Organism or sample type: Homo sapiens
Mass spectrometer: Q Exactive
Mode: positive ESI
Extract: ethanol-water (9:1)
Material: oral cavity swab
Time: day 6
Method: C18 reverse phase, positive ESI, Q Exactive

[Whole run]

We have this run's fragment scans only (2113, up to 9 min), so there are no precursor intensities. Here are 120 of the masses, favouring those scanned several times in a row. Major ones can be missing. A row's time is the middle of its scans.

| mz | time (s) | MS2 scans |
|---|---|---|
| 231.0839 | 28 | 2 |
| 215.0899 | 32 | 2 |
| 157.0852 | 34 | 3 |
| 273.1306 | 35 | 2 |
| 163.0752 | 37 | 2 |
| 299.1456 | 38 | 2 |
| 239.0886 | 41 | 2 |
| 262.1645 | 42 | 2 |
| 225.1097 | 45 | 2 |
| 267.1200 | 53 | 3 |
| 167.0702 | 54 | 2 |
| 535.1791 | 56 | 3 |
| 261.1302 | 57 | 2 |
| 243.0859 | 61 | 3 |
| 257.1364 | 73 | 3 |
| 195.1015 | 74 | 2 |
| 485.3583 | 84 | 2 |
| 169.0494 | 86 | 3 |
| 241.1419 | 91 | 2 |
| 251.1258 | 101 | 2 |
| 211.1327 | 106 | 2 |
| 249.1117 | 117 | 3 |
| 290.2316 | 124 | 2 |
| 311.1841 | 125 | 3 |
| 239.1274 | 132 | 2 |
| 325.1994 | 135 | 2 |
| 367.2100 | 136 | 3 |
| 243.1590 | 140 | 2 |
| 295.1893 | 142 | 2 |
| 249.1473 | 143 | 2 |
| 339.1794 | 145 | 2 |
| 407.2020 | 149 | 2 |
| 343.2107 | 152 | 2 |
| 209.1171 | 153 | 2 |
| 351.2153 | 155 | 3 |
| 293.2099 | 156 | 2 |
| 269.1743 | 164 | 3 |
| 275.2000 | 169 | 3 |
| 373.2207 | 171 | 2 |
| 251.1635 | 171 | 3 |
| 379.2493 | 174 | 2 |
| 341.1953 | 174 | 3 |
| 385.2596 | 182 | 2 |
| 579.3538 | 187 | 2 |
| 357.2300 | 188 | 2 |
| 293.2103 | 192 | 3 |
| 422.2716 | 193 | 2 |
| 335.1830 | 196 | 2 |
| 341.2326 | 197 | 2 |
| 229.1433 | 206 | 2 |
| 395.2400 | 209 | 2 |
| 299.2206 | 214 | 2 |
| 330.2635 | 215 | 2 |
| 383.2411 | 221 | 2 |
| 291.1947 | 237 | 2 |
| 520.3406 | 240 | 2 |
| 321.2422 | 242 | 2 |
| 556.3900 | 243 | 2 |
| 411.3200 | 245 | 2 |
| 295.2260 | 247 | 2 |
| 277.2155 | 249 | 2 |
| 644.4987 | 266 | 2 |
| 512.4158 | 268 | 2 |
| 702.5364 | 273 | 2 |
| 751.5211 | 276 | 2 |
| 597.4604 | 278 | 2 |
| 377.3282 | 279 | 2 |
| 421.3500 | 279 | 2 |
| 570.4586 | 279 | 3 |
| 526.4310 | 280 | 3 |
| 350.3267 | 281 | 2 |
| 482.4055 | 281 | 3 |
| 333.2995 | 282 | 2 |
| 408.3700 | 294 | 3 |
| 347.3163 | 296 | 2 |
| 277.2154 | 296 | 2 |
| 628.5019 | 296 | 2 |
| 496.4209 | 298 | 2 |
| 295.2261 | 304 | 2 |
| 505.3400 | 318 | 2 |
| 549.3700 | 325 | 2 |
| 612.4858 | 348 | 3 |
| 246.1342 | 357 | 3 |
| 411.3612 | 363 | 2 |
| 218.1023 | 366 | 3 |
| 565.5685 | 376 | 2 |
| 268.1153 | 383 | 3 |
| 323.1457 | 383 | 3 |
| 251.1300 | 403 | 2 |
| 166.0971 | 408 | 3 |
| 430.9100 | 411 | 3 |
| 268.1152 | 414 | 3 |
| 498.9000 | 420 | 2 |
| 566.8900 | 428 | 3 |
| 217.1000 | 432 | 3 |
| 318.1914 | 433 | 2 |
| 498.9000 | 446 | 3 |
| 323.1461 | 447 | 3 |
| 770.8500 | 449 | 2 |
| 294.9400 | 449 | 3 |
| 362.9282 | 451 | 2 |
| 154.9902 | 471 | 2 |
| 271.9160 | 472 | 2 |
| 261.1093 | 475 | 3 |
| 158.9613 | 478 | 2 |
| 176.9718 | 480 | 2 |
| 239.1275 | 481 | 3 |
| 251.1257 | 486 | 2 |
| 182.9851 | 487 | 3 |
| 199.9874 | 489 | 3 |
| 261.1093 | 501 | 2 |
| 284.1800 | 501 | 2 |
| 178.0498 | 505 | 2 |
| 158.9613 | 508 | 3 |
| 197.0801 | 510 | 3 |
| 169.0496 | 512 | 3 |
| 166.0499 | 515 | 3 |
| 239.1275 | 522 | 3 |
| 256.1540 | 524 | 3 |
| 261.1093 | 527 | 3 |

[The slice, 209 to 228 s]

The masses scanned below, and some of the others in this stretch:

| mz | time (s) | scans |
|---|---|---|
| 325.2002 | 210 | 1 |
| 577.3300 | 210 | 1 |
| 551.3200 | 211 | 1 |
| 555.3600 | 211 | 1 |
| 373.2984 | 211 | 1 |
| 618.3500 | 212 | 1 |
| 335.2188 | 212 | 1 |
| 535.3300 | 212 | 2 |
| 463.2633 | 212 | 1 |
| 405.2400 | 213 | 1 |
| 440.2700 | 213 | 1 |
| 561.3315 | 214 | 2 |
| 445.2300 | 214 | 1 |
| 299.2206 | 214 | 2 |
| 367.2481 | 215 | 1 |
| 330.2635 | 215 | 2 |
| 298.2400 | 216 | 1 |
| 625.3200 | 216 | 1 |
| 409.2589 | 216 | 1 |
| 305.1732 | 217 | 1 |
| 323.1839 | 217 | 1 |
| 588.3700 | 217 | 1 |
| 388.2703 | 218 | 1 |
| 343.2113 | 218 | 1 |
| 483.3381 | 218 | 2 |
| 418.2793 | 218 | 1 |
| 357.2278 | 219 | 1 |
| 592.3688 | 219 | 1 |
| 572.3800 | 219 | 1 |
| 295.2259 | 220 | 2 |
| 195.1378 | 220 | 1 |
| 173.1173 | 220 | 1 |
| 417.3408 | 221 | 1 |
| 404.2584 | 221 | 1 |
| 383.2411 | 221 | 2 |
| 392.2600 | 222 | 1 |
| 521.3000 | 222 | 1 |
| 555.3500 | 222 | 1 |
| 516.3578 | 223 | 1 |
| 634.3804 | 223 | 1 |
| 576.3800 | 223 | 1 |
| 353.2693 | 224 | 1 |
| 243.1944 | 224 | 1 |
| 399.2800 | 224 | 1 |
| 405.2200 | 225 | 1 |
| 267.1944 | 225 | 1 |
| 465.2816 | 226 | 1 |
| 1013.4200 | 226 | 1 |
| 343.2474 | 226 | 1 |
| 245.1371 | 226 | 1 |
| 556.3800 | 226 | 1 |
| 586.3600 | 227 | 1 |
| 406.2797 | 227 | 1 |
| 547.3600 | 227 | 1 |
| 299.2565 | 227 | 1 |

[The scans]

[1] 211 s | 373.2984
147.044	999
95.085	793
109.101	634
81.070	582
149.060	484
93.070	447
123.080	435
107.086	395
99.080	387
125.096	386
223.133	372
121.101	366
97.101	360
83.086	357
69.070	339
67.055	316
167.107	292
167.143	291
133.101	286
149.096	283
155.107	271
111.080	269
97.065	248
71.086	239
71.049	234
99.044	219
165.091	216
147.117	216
Best ion formula, uncertain: C21H41O5+.
Peaks:
  67.055: C5H7+
  69.070: C5H9+
  71.049: C4H7O+
  71.086: C5H11+
  81.070: C6H9+
  83.086: C6H11+
  93.070: C7H9+
  95.085: C7H11+
  97.065: C6H9O+
  97.101: C7H13+
  99.044: C5H7O2+
  99.080: C6H11O+
  107.086: C8H11+
  109.101: C8H13+
  111.080: C7H11O+
  147.117: C11H15+
  149.060: C9H9O2+
  155.107: C9H15O2+
  165.091: C10H13O2+
  167.107: C10H15O2+
  167.143: C11H19O+

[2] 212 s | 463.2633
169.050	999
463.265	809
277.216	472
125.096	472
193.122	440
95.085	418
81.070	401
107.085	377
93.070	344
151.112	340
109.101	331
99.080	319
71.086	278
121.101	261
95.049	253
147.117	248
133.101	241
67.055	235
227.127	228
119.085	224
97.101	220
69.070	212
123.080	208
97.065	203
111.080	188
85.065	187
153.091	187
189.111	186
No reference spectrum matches. Formula: undetermined. Fragments with one fitting formula: 147.117 C11H15+, 119.085 C9H11+, 109.101 C8H13+, 107.085 C8H11+, 97.101 C7H13+, 95.085 C7H11+, 93.070 C7H9+, 81.070 C6H9+, 71.086 C5H11+, 69.070 C5H9+, 67.055 C5H7+.

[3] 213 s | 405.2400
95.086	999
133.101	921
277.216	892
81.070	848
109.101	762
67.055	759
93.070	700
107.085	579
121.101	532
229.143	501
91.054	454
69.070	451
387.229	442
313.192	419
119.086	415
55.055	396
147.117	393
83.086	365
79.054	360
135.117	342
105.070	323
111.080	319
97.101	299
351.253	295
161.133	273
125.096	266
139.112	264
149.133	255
Best ion formula, uncertain: C22H33N2O5+. This ion alone may not settle the call.
Peaks:
  55.055: C4H7+
  67.055: C5H7+
  69.070: C5H9+
  79.054: C6H7+
  81.070: C6H9+
  83.086: C6H11+
  91.054: C7H7+
  93.070: C7H9+
  95.086: C7H11+
  97.101: C7H13+
  105.070: C8H9+
  107.085: C8H11+
  109.101: C8H13+
  111.080: C7H11O+
  119.086: C9H11+
  135.117: C10H15+
  139.112: C9H15O+
  147.117: C11H15+
  149.133: C11H17+
  161.133: C12H17+
  229.143: C12H21O4+ (C10H12N2O lost)
  277.216: C18H29O2+ (C4H4N2O3 lost)
  313.192: C19H25N2O2+ (C3H8O3 lost)
  387.229: C22H31N2O4+ (H2O lost)

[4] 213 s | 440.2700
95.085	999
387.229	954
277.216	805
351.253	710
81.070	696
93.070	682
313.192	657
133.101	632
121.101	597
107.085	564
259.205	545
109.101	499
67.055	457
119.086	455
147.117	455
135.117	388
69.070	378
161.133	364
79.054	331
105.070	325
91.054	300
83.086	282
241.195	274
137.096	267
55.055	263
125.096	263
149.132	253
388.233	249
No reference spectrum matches. Formula candidates: C29H34N3O+, score 0.12. Fragments with one fitting formula: 161.133 C12H17+, 149.132 C11H17+, 147.117 C11H15+, 135.117 C10H15+, 119.086 C9H11+, 109.101 C8H13+, 107.085 C8H11+, 105.070 C8H9+, 95.085 C7H11+, 93.070 C7H9+, 91.054 C7H7+, 83.086 C6H11+, 81.070 C6H9+, 79.054 C6H7+, 69.070 C5H9+, 67.055 C5H7+, 55.055 C4H7+.

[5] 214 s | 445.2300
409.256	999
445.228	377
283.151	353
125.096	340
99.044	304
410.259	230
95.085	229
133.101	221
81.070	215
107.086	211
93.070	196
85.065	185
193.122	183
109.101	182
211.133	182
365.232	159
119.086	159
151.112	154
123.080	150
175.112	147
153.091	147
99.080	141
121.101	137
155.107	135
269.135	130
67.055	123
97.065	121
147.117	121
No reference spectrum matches. Formula: undetermined. Neutral losses: HCl to 409.256. Fragments with one fitting formula: 147.117 C11H15+, 119.086 C9H11+, 109.101 C8H13+, 107.086 C8H11+, 95.085 C7H11+, 93.070 C7H9+, 81.070 C6H9+, 67.055 C5H7+.

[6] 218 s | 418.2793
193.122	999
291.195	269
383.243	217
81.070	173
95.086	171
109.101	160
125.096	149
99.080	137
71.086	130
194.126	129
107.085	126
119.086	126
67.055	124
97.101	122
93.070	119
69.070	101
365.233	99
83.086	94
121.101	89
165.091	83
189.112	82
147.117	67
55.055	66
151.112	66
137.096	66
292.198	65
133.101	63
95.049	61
C21H40NO7+; most likely C21H36O7 as [M+NH4]+. No structure assigned.
Peaks:
  55.055: C4H7+
  67.055: C5H7+
  69.070: C5H9+
  71.086: C5H11+
  81.070: C6H9+
  83.086: C6H11+
  93.070: C7H9+
  95.049: C6H7O+
  95.086: C7H11+
  97.101: C7H13+
  99.080: C6H11O+
  107.085: C8H11+
  109.101: C8H13+
  119.086: C9H11+
  137.096: C9H13O+
  147.117: C11H15+
  151.112: C10H15O+
  165.091: C10H13O2+
  189.112: C9H17O4+
  193.122: C12H17O2+
  291.195: C18H27O3+
  365.233: C21H33O5+ (2 H2O + NH3 lost)
  383.243: C21H35O6+ (H2O + NH3 lost)

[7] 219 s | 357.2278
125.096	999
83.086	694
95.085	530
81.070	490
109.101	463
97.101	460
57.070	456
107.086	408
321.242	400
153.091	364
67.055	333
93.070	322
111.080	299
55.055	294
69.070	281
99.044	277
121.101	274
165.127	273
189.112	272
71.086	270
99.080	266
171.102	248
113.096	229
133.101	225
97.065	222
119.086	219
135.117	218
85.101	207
Best ion formula, uncertain: C19H33O6+. This ion alone may not settle the call.
Peaks:
  55.055: C4H7+
  57.070: C4H9+
  67.055: C5H7+
  69.070: C5H9+
  71.086: C5H11+
  81.070: C6H9+
  83.086: C6H11+
  85.101: C6H13+
  93.070: C7H9+
  95.085: C7H11+
  97.065: C6H9O+
  97.101: C7H13+
  99.044: C5H7O2+
  99.080: C6H11O+
  107.086: C8H11+
  109.101: C8H13+
  111.080: C7H11O+
  113.096: C7H13O+
  119.086: C9H11+
  135.117: C10H15+
  153.091: C9H13O2+
  165.127: C11H17O+ (C8H16O5 lost)
  171.102: C9H15O3+ (C10H18O3 lost)
  189.112: C9H17O4+ (C10H16O2 lost)

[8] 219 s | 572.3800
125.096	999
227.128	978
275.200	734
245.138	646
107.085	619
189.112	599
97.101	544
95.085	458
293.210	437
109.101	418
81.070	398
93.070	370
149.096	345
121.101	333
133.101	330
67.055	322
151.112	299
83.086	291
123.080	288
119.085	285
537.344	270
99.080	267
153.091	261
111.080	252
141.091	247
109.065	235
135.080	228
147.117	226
C30H54NO9+; most likely C30H50O9 as [M+NH4]+. No structure assigned. A better scan would help confirm this.
Peaks:
  67.055: C5H7+
  81.070: C6H9+
  83.086: C6H11+
  93.070: C7H9+
  95.085: C7H11+
  97.101: C7H13+
  99.080: C6H11O+
  107.085: C8H11+
  109.065: C7H9O+
  109.101: C8H13+
  111.080: C7H11O+
  119.085: C9H11+
  141.091: C8H13O2+
  147.117: C11H15+
  151.112: C10H15O+
  153.091: C9H13O2+
  189.112: C9H17O4+
  227.128: C12H19O4+
  245.138: C12H21O5+
  275.200: C18H27O2+
  293.210: C18H29O3+
  537.344: C30H49O8+ (H2O + NH3 lost)

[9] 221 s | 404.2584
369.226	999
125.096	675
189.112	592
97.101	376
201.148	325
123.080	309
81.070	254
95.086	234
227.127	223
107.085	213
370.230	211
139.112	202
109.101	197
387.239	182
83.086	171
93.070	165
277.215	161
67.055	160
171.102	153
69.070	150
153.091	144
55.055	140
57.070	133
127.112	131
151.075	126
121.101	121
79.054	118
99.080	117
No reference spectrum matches. Formula: undetermined. Fragments with one fitting formula: 109.101 C8H13+, 107.085 C8H11+, 97.101 C7H13+, 95.086 C7H11+, 93.070 C7H9+, 83.086 C6H11+, 81.070 C6H9+, 79.054 C6H7+, 69.070 C5H9+, 67.055 C5H7+, 57.070 C4H9+, 55.055 C4H7+.

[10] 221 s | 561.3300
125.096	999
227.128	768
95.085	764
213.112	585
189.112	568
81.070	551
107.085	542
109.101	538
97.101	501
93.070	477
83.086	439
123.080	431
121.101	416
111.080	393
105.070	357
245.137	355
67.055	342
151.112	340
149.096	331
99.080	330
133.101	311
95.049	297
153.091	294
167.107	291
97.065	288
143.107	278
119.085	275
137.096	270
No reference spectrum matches. Formula: undetermined. Fragments with one fitting formula: 119.085 C9H11+, 109.101 C8H13+, 107.085 C8H11+, 105.070 C8H9+, 97.101 C7H13+, 95.085 C7H11+, 93.070 C7H9+, 83.086 C6H11+, 81.070 C6H9+, 67.055 C5H7+.

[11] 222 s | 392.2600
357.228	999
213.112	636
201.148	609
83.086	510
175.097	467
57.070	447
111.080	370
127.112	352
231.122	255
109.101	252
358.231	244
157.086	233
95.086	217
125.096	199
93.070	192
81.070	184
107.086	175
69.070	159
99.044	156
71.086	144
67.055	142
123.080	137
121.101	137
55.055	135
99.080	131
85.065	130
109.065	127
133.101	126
Best ion formula, uncertain: C19H38NO7+.
Peaks:
  55.055: C4H7+
  57.070: C4H9+
  67.055: C5H7+
  69.070: C5H9+
  71.086: C5H11+
  81.070: C6H9+
  83.086: C6H11+
  85.065: C5H9O+
  93.070: C7H9+
  95.086: C7H11+
  99.044: C5H7O2+
  99.080: C6H11O+
  107.086: C8H11+
  109.065: C7H9O+
  109.101: C8H13+
  111.080: C7H11O+
  127.112: C8H15O+
  157.086: C8H13O3+
  175.097: C8H15O4+
  201.148: C11H21O3+ (C8H17NO4 lost)
  213.112: C11H17O4+
  231.122: C11H19O5+ (C8H19NO2 lost)
  357.228: C19H33O6+ (H2O + NH3 lost)

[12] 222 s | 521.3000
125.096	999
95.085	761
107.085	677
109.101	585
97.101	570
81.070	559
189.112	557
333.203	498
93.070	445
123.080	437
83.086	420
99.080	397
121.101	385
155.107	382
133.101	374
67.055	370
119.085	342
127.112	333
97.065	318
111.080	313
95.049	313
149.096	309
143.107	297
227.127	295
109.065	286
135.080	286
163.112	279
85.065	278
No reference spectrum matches. Formula candidates: C29H46O6P+, score 0.17; C31H41N2O5+, score 0.11. Fragments with one fitting formula: 119.085 C9H11+, 109.101 C8H13+, 107.085 C8H11+, 97.101 C7H13+, 95.085 C7H11+, 93.070 C7H9+, 83.086 C6H11+, 81.070 C6H9+, 67.055 C5H7+.

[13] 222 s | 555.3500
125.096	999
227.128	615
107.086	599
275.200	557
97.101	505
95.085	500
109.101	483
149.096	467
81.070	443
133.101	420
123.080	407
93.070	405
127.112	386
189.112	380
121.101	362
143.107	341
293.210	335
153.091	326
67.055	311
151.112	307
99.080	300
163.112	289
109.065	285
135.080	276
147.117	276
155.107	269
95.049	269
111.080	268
Appears at about the same time as scan 8, and the two masses fit one molecule, C30H50O9, as [M+NH4]+ there and [M+H]+ here. The ion is then C30H51O9+.
Peaks:
  67.055: C5H7+
  81.070: C6H9+
  93.070: C7H9+
  95.049: C6H7O+
  95.085: C7H11+
  97.101: C7H13+
  99.080: C6H11O+
  107.086: C8H11+
  109.065: C7H9O+
  109.101: C8H13+
  111.080: C7H11O+
  127.112: C8H15O+
  143.107: C8H15O2+
  147.117: C11H15+
  151.112: C10H15O+
  153.091: C9H13O2+
  155.107: C9H15O2+
  163.112: C11H15O+
  189.112: C9H17O4+
  227.128: C12H19O4+
  275.200: C18H27O2+
  293.210: C18H29O3+

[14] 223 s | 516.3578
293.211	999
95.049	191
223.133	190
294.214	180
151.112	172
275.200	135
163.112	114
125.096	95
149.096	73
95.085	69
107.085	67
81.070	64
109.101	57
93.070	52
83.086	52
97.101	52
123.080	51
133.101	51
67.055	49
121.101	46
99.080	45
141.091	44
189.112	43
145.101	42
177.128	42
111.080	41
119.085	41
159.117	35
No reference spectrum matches. Formula candidates: C33H46N3O2+, score 0.11. Fragments with one fitting formula: 109.101 C8H13+, 107.085 C8H11+, 97.101 C7H13+, 95.085 C7H11+, 93.070 C7H9+, 83.086 C6H11+, 81.070 C6H9+.

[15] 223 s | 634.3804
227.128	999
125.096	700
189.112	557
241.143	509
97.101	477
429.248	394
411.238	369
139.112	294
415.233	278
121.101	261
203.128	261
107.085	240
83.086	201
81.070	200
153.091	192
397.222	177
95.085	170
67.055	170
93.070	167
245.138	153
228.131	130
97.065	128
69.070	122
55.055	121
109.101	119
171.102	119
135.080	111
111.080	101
Best ion formula, uncertain: C31H56NO12+.
Peaks:
  55.055: C4H7+
  67.055: C5H7+
  69.070: C5H9+
  81.070: C6H9+
  83.086: C6H11+
  93.070: C7H9+
  95.085: C7H11+
  97.065: C6H9O+
  97.101: C7H13+
  107.085: C8H11+
  109.101: C8H13+
  111.080: C7H11O+
  139.112: C9H15O+
  153.091: C9H13O2+
  171.102: C9H15O3+
  189.112: C9H17O4+
  203.128: C10H19O4+
  227.128: C12H19O4+
  241.143: C13H21O4+
  245.138: C12H21O5+
  397.222: C21H33O7+
  411.238: C22H35O7+
  415.233: C21H35O8+
  429.248: C22H37O8+

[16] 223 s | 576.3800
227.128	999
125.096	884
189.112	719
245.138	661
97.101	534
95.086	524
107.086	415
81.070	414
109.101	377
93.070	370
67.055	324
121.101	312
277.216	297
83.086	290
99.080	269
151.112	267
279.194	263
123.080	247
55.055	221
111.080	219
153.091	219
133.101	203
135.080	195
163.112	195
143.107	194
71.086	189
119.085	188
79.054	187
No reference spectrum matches. Formula candidates: C33H55NO5P+, score 0.15. Fragments with one fitting formula: 119.085 C9H11+, 109.101 C8H13+, 107.086 C8H11+, 97.101 C7H13+, 95.086 C7H11+, 93.070 C7H9+, 83.086 C6H11+, 81.070 C6H9+, 79.054 C6H7+, 71.086 C5H11+, 67.055 C5H7+, 55.055 C4H7+.

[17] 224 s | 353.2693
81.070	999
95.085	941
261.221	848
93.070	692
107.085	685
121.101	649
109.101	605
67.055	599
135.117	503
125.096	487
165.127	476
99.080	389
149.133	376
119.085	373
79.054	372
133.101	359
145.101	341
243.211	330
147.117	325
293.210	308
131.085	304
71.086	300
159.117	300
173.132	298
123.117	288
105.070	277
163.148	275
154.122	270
Tentatively the lipid MG 18:3 (C21H36O4, [M+H]+).
Peaks:
  67.055: C5H7+
  71.086: C5H11+
  79.054: C6H7+
  81.070: C6H9+
  93.070: C7H9+
  95.085: C7H11+
  99.080: C6H11O+
  105.070: C8H9+
  107.085: C8H11+
  109.101: C8H13+
  119.085: C9H11+
  123.117: C9H15+
  131.085: C10H11+
  135.117: C10H15+
  145.101: C11H13+
  147.117: C11H15+
  149.133: C11H17+
  159.117: C12H15+
  163.148: C12H19+ (C9H18O4 lost)
  165.127: C11H17O+ (C10H20O3 lost)
  173.132: C13H17+
  243.211: C18H27+
  261.221: C18H29O+ (C3H8O3 lost)
  293.210: C18H29O3+ (C3H8O lost)

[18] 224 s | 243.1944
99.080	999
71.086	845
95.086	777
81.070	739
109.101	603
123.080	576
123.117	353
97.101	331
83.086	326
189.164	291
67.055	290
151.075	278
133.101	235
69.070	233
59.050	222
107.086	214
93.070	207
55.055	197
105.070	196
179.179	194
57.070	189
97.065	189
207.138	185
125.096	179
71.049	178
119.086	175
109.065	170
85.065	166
Level 3: related to the [M+H]+ ion of 16-hydroxypalmitic acid, O=C(O)CCCCCCCCCCCCCCCO, with -C2H6 (-30.0470 Da). Likely C14H26O3, observed as [M+H]+. The scaffold is a hypothesis.
Peaks:
  55.055: C4H7+ (C10H20O3 lost)
  57.070: C4H9+ (C10H18O3 lost)
  67.055: C5H7+ (C9H20O3 lost)
  69.070: C5H9+ (C9H18O3 lost)
  71.086: C5H11+ (C9H16O3 lost)
  81.070: C6H9+ (C8H18O3 lost)
  83.086: C6H11+ (C8H16O3 lost)
  85.065: C5H9O+ (C9H18O2 lost)
  93.070: C7H9+
  95.086: C7H11+ (C7H16O3 lost)
  97.065: C6H9O+ (C8H18O2 lost)
  97.101: C7H13+ (C7H14O3 lost)
  99.080: C6H11O+ (C8H16O2 lost)
  105.070: C8H9+
  107.086: C8H11+
  109.065: C7H9O+
  109.101: C8H13+ (C6H14O3 lost)
  119.086: C9H11+
  123.117: C9H15+ (C5H12O3 lost)
  189.164: C14H21+ (3 H2O lost)

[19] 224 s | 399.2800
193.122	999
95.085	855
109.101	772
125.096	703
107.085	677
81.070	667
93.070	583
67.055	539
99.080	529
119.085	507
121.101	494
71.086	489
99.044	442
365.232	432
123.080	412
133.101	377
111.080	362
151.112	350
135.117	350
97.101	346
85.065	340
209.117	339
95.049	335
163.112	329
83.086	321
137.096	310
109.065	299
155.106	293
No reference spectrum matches. Formula: undetermined. Fragments with one fitting formula: 135.117 C10H15+, 119.085 C9H11+, 109.101 C8H13+, 107.085 C8H11+, 97.101 C7H13+, 95.085 C7H11+, 93.070 C7H9+, 83.086 C6H11+, 81.070 C6H9+, 71.086 C5H11+, 67.055 C5H7+.

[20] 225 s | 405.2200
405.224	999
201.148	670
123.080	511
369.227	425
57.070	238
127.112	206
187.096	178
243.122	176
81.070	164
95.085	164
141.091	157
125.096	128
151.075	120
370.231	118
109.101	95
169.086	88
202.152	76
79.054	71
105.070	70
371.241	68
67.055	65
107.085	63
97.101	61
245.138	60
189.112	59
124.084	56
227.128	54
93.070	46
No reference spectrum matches. Formula: undetermined. Fragments with one fitting formula: 109.101 C8H13+, 107.085 C8H11+, 105.070 C8H9+, 97.101 C7H13+, 95.085 C7H11+, 93.070 C7H9+, 81.070 C6H9+, 79.054 C6H7+, 67.055 C5H7+, 57.070 C4H9+.

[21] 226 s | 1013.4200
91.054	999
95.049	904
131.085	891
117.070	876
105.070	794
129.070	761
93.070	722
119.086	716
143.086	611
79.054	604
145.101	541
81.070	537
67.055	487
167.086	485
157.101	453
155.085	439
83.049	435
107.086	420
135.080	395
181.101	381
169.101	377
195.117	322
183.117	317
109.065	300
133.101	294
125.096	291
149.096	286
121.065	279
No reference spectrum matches. Formula: undetermined. Fragments with one fitting formula: 169.101 C13H13+, 157.101 C12H13+, 155.085 C12H11+, 145.101 C11H13+, 143.086 C11H11+, 131.085 C10H11+, 129.070 C10H9+, 119.086 C9H11+, 117.070 C9H9+, 107.086 C8H11+, 105.070 C8H9+, 93.070 C7H9+, 91.054 C7H7+, 81.070 C6H9+, 79.054 C6H7+, 67.055 C5H7+.

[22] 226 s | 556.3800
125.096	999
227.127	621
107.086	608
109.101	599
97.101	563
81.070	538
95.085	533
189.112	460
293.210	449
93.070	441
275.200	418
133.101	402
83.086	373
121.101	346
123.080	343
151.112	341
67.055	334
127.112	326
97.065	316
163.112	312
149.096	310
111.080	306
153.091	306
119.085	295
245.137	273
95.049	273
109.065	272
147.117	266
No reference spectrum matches. Formula candidates: C30H54NO8+, score 0.14. Fragments with one fitting formula: 147.117 C11H15+, 119.085 C9H11+, 109.101 C8H13+, 107.086 C8H11+, 97.101 C7H13+, 95.085 C7H11+, 93.070 C7H9+, 83.086 C6H11+, 81.070 C6H9+, 67.055 C5H7+.

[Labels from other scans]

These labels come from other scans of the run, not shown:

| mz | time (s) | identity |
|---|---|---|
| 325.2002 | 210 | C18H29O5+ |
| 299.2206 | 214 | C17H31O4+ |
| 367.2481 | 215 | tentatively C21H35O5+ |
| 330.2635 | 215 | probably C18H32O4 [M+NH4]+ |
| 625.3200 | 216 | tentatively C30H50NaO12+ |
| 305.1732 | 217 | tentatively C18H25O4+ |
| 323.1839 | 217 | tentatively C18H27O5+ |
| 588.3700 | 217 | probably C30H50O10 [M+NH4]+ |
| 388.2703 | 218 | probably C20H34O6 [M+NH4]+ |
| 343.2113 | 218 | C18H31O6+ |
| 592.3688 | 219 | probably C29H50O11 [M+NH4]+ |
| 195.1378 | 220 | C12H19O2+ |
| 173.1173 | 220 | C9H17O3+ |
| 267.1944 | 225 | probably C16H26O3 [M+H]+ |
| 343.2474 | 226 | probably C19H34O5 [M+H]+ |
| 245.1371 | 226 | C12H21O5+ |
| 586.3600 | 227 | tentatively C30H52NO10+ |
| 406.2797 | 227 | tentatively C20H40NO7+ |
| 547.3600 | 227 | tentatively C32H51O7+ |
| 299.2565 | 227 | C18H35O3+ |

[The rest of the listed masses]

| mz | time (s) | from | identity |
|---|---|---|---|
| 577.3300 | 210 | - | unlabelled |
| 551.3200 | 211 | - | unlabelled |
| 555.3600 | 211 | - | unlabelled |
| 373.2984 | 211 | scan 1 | tentatively C21H41O5+ |
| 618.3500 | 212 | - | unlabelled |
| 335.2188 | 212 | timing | probably [M+Na]+ of the molecule that gives 330.2635 (C18H32O4) |
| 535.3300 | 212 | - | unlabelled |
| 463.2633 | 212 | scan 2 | unlabelled |
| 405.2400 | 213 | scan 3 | tentatively C22H33N2O5+ |
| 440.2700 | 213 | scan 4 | unlabelled |
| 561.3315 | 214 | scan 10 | unlabelled |
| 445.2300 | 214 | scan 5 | unlabelled |
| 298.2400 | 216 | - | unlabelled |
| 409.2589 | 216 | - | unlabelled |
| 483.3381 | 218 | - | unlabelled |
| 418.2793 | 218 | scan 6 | probably C21H36O7 [M+NH4]+ |
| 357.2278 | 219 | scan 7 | tentatively C19H33O6+ |
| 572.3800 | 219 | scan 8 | probably C30H50O9 [M+NH4]+ |
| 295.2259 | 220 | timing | probably [M+H-H2O]+ of the molecule that gives 330.2635 (C18H32O4) |
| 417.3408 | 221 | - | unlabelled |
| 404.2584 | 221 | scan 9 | unlabelled |
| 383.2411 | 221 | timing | probably [M+H-H2O]+ of the molecule that gives 418.2793 (C21H36O7) |
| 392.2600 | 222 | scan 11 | tentatively C19H38NO7+ |
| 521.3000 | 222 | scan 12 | unlabelled |
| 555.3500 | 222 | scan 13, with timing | probably [M+H]+ of the molecule that gives 572.3800 (C30H50O9) |
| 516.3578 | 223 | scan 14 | unlabelled |
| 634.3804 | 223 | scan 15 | tentatively C31H56NO12+ |
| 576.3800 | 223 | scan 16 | unlabelled |
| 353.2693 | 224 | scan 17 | tentatively MG 18:3, C21H36O4 [M+H]+ |
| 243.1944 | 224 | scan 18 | probably C14H26O3 [M+H]+ |
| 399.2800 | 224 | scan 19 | unlabelled |
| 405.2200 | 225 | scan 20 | unlabelled |
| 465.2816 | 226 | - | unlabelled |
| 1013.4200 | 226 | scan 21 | unlabelled |
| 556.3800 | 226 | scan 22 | unlabelled |

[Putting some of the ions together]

- At 215 s, 3 masses probably come from one molecule, C18H32O4: 330.2635 [M+NH4]+, 335.2188 [M+Na]+ and 295.2259 [M+H-H2O]+.
- At 218 s, 2 masses probably come from one molecule, C21H36O7: 418.2793 [M+NH4]+ and 383.2411 [M+H-H2O]+.
- At 219 s, 2 masses probably come from one molecule, C30H50O9: 572.3800 [M+NH4]+ and 555.3500 [M+H]+.